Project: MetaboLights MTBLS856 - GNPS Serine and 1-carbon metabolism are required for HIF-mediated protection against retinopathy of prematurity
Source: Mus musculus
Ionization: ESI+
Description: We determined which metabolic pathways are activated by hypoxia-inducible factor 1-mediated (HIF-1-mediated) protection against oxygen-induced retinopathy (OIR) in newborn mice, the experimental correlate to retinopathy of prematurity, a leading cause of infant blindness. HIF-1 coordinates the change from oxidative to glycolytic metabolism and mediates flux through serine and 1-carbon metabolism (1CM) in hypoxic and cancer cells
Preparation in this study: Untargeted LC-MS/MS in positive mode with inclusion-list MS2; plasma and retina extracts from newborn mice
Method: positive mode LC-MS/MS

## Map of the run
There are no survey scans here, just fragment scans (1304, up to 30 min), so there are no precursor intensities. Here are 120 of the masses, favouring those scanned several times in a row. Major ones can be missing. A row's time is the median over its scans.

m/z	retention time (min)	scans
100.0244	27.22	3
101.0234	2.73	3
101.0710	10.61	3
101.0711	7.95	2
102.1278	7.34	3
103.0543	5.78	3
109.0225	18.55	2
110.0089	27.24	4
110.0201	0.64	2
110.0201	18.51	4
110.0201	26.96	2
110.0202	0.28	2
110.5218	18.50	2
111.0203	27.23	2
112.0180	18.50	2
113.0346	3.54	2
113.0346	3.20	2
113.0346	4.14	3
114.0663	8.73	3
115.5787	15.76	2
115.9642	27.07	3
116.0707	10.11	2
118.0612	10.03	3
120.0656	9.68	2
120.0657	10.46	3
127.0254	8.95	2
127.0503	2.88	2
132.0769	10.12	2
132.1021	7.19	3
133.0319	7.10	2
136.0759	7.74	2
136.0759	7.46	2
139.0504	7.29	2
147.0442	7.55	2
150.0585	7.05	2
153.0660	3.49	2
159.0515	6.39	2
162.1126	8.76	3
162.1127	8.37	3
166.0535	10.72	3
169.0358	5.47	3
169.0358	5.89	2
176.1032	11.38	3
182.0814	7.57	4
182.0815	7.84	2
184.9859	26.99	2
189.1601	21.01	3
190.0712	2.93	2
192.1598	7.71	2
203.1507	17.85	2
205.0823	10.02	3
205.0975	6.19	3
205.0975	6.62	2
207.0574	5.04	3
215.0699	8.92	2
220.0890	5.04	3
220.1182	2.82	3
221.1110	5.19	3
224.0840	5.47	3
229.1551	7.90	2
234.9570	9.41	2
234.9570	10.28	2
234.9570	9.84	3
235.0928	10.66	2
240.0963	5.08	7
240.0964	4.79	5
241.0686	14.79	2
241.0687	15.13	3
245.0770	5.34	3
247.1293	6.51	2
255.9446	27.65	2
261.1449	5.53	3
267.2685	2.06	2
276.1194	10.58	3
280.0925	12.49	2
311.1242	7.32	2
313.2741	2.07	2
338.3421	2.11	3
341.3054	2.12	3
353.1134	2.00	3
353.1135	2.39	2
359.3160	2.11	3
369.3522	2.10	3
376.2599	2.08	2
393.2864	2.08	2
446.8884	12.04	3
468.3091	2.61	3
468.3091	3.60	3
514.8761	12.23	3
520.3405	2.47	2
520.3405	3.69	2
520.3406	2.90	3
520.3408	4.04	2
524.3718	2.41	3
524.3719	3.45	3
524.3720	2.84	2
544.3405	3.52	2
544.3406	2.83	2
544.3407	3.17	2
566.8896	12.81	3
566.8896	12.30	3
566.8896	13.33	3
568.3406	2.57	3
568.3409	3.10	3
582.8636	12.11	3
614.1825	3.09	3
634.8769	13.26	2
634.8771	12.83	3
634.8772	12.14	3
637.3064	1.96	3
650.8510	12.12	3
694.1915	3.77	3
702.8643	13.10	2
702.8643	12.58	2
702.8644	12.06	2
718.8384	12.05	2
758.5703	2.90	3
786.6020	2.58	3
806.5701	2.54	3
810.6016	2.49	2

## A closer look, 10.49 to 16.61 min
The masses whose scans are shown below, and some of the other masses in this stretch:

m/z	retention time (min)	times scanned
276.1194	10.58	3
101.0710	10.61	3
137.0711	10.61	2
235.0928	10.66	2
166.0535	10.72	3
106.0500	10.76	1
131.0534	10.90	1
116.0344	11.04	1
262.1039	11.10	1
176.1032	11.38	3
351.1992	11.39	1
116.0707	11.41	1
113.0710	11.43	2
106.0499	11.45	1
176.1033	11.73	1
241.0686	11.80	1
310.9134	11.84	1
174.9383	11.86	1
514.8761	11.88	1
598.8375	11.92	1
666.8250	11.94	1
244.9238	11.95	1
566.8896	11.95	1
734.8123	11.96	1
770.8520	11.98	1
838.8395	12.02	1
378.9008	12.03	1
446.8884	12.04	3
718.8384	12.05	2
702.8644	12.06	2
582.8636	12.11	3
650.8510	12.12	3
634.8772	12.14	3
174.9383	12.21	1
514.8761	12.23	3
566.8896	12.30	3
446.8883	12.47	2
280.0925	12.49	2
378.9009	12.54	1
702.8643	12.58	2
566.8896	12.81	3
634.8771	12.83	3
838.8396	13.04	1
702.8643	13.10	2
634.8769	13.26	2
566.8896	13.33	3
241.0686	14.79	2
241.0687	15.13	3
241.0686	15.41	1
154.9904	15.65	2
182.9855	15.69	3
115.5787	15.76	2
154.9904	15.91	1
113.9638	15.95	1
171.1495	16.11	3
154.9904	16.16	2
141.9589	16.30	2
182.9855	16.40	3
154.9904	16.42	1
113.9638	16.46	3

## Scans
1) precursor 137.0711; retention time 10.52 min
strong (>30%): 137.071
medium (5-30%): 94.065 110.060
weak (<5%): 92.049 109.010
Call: Composition C7H9N2O+; not identified further.
Annotated peaks: 92.049 C6H6N+ (loss of CH3NO) | 94.065 C6H8N+ (loss of HNCO) | 110.060 C6H8NO+ (loss of HCN) | 137.071 precursor

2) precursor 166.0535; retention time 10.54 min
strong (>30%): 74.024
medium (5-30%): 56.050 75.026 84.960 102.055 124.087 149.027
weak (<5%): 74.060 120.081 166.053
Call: Methionine sulfoxide, C5H11NO3S, [M+H]+, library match (level 2). SMILES CS(=O)CCC(N)C(=O)O.
Annotated peaks: 56.050 C3H6N+ (loss of C2H6O3S) | 74.024 C2H4NO2+ (loss of C3H8OS) | 74.060 C3H8NO+ (loss of C2H4O2S) | 102.055 C4H8NO2+ from *CCC(N)C(=O)O | 149.027 C5H9O3S+ (loss of NH3) | 166.053 precursor

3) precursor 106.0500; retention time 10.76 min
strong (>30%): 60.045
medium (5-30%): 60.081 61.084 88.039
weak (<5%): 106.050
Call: Composition C3H8NO3+; not identified further. Possibly formed in the source.
Annotated peaks: 60.045 C2H6NO+ (loss of CH2O2) | 88.039 C3H6NO2+ (loss of H2O) | 106.050 precursor

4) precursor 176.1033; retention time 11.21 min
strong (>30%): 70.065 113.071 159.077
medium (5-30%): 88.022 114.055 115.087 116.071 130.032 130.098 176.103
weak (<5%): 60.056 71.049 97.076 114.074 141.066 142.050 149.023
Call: Neutral formula C6H13N3O3 ([M+H]+); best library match Citrulline, SMILES NC(=O)NCCCC(N)C(=O)O.
Annotated peaks: 70.065 C4H8N+ (loss of C2H6N2O3) | 97.076 C5H9N2+ (loss of CH5NO3) | 113.071 C5H9N2O+ (loss of CH5NO2) | 114.055 C5H8NO2+ (loss of CH6N2O) | 115.087 C5H11N2O+ (loss of CH3NO2) | 116.071 C5H10NO2+ from *CCCC(N)C(=O)O | 130.098 C5H12N3O+ (loss of CH2O2) | 141.066 C6H9N2O2+ (loss of H2O + NH3) | 159.077 C6H11N2O3+ (loss of NH3) | 176.103 precursor

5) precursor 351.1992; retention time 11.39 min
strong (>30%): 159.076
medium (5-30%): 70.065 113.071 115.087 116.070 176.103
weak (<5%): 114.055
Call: Elutes with scan 4, and the two masses fit one molecule, C6H13N3O3, as [M+H]+ there and [2M+H]+ here. The ion is then C12H27N6O6+.
Annotated peaks: 70.065 C4H8N+ | 113.071 C5H9N2O+ | 115.087 C5H11N2O+ | 116.070 C5H10NO2+ | 159.076 C6H11N2O3+ (loss of C6H16N4O3) | 176.103 C6H14N3O3+ (loss of C6H13N3O3)

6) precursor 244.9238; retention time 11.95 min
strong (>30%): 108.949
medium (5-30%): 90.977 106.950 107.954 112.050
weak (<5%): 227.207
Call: Likely inorganic or metal-containing ion.

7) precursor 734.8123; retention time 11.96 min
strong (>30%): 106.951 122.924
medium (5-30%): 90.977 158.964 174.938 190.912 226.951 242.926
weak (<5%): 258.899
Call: Probably not a sample metabolite as such: salt cluster ion, C10H10O20Na9K2+.

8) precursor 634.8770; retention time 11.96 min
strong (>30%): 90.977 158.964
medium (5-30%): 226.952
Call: Likely salt cluster ion.

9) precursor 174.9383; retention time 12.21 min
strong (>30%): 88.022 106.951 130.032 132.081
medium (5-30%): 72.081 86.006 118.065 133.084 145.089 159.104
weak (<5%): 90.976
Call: No annotation.

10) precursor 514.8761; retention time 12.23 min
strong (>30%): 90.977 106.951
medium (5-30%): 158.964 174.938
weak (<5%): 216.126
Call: Likely inorganic or metal-containing ion.

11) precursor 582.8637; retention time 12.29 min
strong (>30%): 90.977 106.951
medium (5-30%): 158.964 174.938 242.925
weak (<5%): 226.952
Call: Likely inorganic or metal-containing ion.

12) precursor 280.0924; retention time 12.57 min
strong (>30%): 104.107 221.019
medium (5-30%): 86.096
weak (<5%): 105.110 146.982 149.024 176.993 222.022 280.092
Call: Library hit: Glycero-3-phosphocholine; C8H20NO6P; [M+Na]+; C[N+](C)(C)CCOP(=O)([O-])OCC(O)CO.
Annotated peaks: 86.096 C5H12N+ (loss of C3H8NaO6P) | 104.107 C5H14NO+ choline | 146.982 C2H5NaO4P+ (loss of C6H15NO2) | 176.993 C3H7NaO5P+ (loss of C5H13NO) | 221.019 C5H11NaO6P+ from *CCOP(=O)([O-])OCC(O)CO | 280.092 precursor

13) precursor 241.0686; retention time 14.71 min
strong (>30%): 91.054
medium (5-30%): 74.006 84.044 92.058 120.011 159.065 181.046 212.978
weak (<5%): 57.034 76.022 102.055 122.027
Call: C9H14NaO6+; most likely C9H14O6 as [M+Na]+. No structure assigned. This ion alone may not settle the call.
Annotated peaks: 57.034 C3H5O+ (loss of C6H9NaO5) | 91.054 C7H7+ | 159.065 C7H11O4+ (loss of C2H3NaO2) | 181.046 C7H10NaO4+ (loss of C2H4O2)

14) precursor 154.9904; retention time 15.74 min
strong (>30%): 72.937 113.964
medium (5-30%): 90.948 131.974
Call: Likely inorganic or metal-containing ion.

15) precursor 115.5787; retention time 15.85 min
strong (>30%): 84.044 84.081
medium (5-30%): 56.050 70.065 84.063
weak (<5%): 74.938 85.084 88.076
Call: No annotation.

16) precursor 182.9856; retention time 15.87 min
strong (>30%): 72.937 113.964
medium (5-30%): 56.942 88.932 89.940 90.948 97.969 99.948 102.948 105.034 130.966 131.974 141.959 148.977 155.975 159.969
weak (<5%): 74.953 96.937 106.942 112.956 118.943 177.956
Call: Likely inorganic or metal-containing ion.

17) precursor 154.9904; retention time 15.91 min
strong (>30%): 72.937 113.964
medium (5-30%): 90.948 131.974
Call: Likely inorganic or metal-containing ion.

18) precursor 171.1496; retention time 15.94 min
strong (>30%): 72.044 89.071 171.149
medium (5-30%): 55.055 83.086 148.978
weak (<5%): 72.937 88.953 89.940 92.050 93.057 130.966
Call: C9H19N2O+; most likely C9H18N2O as [M+H]+. No structure assigned.
Structure candidates for C9H18N2O [M+H]+, most likely first: 3-Cyclohexyl-1,1-dimethylurea, CN(C)C(=O)NC1CCCCC1, p=28% | other, p=72%
Annotated peaks: 55.055 C4H7+ (loss of C5H12N2O) | 72.044 C3H6NO+ (loss of C6H13N) | 83.086 C6H11+ (loss of C3H8N2O) | 89.071 C3H9N2O+ (loss of C6H10) | 92.050 C6H6N+ | 171.149 precursor

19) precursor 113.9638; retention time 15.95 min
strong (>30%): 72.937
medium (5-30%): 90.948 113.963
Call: Probably not a sample metabolite as such: iron adduct ion, FeC2H4NO+. This scan alone may not settle the call.

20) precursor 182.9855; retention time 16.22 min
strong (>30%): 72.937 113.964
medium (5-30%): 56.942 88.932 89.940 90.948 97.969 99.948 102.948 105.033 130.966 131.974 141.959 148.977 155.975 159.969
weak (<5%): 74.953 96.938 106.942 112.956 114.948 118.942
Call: Likely inorganic or metal-containing ion.

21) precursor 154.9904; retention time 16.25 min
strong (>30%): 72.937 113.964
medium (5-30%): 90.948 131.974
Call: Likely inorganic or metal-containing ion.

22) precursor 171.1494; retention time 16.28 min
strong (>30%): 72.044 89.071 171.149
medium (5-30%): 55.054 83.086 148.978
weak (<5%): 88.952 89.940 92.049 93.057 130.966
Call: C9H19N2O+; most likely C9H18N2O as [M+H]+. No structure assigned.
Structure candidates for C9H18N2O [M+H]+, most likely first: 3-Cyclohexyl-1,1-dimethylurea, CN(C)C(=O)NC1CCCCC1, p=28% | other, p=72%
Annotated peaks: 55.054 C4H7+ (loss of C5H12N2O) | 72.044 C3H6NO+ (loss of C6H13N) | 83.086 C6H11+ (loss of C3H8N2O) | 89.071 C3H9N2O+ (loss of C6H10) | 92.049 C6H6N+ | 171.149 precursor

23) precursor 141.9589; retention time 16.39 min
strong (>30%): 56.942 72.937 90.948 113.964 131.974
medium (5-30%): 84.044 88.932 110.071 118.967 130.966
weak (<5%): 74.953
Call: Likely inorganic or metal-containing ion.

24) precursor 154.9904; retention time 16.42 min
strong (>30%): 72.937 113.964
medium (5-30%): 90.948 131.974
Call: Likely inorganic or metal-containing ion.

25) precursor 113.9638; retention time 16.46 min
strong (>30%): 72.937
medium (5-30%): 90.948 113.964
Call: Likely inorganic or metal-containing ion.

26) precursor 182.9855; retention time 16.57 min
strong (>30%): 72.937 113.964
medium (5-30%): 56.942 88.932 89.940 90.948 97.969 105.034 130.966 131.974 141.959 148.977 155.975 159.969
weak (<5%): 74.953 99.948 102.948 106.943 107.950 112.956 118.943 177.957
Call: Likely inorganic or metal-containing ion.

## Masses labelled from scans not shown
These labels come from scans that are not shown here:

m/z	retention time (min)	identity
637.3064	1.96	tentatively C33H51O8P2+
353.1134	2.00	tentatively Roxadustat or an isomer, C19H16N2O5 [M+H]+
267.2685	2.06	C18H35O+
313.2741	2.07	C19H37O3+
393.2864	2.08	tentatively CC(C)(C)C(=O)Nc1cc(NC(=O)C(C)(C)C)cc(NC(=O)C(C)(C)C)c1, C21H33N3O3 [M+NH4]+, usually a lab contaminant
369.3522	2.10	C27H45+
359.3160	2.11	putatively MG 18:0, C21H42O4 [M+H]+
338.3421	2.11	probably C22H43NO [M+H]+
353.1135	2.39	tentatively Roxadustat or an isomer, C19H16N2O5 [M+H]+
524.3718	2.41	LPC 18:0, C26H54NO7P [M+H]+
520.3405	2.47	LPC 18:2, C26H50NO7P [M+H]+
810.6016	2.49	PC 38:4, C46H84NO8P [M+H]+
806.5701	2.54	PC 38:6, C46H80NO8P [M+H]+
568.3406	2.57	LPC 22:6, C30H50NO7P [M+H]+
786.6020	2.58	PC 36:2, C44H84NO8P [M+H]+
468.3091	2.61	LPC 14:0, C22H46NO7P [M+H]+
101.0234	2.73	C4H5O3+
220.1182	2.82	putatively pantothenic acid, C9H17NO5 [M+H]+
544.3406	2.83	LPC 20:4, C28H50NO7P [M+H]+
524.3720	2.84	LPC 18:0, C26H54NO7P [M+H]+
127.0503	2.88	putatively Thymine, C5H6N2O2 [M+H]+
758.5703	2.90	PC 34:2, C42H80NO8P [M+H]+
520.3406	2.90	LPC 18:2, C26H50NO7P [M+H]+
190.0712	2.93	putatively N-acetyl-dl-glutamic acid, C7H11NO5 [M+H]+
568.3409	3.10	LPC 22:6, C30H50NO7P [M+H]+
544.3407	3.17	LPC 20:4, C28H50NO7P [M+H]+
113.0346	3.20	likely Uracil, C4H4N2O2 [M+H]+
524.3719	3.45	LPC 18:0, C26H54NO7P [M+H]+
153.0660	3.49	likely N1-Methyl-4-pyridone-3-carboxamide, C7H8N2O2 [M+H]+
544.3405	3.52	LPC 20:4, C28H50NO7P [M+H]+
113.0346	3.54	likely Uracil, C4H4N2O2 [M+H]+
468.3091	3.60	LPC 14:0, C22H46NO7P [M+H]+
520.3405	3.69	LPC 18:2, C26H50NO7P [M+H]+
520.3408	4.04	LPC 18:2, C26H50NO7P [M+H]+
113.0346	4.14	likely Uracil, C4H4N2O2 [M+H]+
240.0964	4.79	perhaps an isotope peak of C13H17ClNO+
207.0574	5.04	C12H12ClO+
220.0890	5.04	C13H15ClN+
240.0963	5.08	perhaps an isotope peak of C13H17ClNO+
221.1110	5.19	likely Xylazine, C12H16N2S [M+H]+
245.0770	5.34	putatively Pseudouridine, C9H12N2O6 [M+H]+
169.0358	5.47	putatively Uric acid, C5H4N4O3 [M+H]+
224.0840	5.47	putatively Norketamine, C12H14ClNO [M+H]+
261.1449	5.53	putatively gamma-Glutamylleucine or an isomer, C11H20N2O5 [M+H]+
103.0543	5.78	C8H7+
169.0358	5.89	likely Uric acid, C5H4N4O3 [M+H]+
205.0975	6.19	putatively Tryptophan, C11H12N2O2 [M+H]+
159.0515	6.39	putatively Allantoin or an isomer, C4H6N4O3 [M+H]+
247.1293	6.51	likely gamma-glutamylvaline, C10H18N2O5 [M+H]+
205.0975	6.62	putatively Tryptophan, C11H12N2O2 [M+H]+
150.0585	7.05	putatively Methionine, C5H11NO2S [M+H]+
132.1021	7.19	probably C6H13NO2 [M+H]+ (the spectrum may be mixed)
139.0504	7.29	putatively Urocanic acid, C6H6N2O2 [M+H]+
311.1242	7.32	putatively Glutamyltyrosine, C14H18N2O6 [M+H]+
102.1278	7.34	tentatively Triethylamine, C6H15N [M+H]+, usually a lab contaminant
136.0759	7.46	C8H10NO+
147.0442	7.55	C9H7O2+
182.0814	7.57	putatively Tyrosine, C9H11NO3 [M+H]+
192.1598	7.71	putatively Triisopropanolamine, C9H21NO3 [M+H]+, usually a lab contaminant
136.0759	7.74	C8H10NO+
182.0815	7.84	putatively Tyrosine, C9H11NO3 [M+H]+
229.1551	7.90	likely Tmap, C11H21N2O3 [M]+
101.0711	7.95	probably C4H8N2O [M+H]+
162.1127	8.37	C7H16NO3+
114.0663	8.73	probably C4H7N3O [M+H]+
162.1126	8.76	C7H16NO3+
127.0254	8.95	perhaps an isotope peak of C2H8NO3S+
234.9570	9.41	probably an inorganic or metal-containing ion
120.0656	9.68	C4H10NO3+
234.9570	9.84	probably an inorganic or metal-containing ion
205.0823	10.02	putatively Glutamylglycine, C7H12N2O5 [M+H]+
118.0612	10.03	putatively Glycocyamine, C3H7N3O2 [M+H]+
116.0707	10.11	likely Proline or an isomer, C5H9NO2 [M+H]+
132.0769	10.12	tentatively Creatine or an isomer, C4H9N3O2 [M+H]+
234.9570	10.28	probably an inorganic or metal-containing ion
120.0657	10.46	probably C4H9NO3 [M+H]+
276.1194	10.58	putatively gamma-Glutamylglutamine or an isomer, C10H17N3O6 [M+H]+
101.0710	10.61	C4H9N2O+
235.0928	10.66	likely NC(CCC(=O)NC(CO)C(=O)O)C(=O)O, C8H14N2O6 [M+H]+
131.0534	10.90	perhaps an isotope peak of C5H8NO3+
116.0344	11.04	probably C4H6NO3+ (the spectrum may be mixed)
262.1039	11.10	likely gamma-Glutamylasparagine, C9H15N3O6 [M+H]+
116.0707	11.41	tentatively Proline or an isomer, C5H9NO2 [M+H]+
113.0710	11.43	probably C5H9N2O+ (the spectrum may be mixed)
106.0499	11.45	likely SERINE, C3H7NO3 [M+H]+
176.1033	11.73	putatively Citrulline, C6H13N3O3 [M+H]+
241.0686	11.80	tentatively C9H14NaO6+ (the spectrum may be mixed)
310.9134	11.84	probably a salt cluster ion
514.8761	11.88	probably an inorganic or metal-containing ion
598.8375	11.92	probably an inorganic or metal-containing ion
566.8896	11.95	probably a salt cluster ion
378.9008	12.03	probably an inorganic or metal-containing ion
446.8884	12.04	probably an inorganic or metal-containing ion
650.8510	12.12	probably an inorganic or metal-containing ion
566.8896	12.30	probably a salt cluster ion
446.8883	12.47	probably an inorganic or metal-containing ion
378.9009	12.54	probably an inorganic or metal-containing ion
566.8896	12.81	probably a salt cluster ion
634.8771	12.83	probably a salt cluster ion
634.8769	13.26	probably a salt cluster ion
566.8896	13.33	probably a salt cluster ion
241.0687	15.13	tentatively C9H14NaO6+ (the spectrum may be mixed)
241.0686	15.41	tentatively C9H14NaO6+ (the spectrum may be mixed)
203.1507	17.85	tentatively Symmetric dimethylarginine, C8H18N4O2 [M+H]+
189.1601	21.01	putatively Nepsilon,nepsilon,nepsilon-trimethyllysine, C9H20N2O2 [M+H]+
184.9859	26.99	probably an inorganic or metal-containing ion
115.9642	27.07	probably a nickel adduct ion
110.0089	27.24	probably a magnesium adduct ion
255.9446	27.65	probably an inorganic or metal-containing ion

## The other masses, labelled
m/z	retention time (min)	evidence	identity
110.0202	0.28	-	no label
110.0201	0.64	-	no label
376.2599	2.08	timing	probably [M+H]+ of the molecule that gives 393.2864 (C21H33N3O3), usually a lab contaminant
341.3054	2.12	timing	probably [M+H-H2O]+ of the molecule that gives 359.3160 (putatively MG 18:0)
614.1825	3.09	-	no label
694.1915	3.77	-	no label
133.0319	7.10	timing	probably [M+H-NH3]+ of the molecule that gives 150.0585 (putatively Methionine)
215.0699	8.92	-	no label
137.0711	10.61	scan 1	C7H9N2O+
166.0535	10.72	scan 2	putatively Methionine sulfoxide, C5H11NO3S [M+H]+
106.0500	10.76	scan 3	C3H8NO3+
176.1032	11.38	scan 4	putatively Citrulline, C6H13N3O3 [M+H]+
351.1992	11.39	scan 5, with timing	probably [2M+H]+ of the molecule that gives 176.1032 (putatively Citrulline)
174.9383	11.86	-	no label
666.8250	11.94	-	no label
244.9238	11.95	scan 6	probably an inorganic or metal-containing ion
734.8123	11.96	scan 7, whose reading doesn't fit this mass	no label
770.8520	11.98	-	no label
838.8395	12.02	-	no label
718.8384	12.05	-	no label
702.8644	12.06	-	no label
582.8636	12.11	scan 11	probably an inorganic or metal-containing ion
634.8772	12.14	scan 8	probably a salt cluster ion
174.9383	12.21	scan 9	no label
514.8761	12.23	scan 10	probably an inorganic or metal-containing ion
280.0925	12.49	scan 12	putatively Glycero-3-phosphocholine, C8H20NO6P [M+Na]+
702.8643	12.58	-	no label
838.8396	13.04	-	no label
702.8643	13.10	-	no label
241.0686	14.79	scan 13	probably C9H14O6 [M+Na]+
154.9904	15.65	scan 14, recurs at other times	probably an inorganic or metal-containing ion (perhaps background, or a peak's tail)
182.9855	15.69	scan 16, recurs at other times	probably an inorganic or metal-containing ion (perhaps background, or a peak's tail)
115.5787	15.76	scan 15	no label
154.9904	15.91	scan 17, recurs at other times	probably an inorganic or metal-containing ion (perhaps background, or a peak's tail)
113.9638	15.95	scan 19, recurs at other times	probably an iron adduct ion (perhaps background, or a peak's tail)
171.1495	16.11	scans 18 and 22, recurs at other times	probably C9H18N2O [M+H]+ (perhaps background, or a peak's tail)
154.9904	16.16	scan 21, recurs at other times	probably an inorganic or metal-containing ion (perhaps background, or a peak's tail)
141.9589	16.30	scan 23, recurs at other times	probably an inorganic or metal-containing ion (perhaps background, or a peak's tail)
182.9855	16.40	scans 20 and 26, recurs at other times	probably an inorganic or metal-containing ion (perhaps background, or a peak's tail)
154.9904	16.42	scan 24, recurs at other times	probably an inorganic or metal-containing ion (perhaps background, or a peak's tail)
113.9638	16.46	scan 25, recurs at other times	probably an inorganic or metal-containing ion (perhaps background, or a peak's tail)
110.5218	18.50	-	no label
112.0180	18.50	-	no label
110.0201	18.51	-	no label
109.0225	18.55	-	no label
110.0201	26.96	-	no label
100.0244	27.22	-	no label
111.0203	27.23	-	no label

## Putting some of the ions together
- At 2.08 min, 2 masses probably come from one molecule, tentatively CC(C)(C)C(=O)Nc1cc(NC(=O)C(C)(C)C)cc(NC(=O)C(C)(C)C)c1 (C21H33N3O3), usually a lab contaminant: 393.2864 [M+NH4]+ and 376.2599 [M+H]+.
- At 2.11 min, 2 masses probably come from one molecule, putatively MG 18:0 (C21H42O4): 359.3160 [M+H]+ and 341.3054 [M+H-H2O]+.
- At 7.05 min, 2 masses probably come from one molecule, putatively Methionine (C5H11NO2S): 150.0585 [M+H]+ and 133.0319 [M+H-NH3]+.
- At 11.38 min, 2 masses probably come from one molecule, putatively Citrulline (C6H13N3O3): 176.1032 [M+H]+ and 351.1992 [2M+H]+.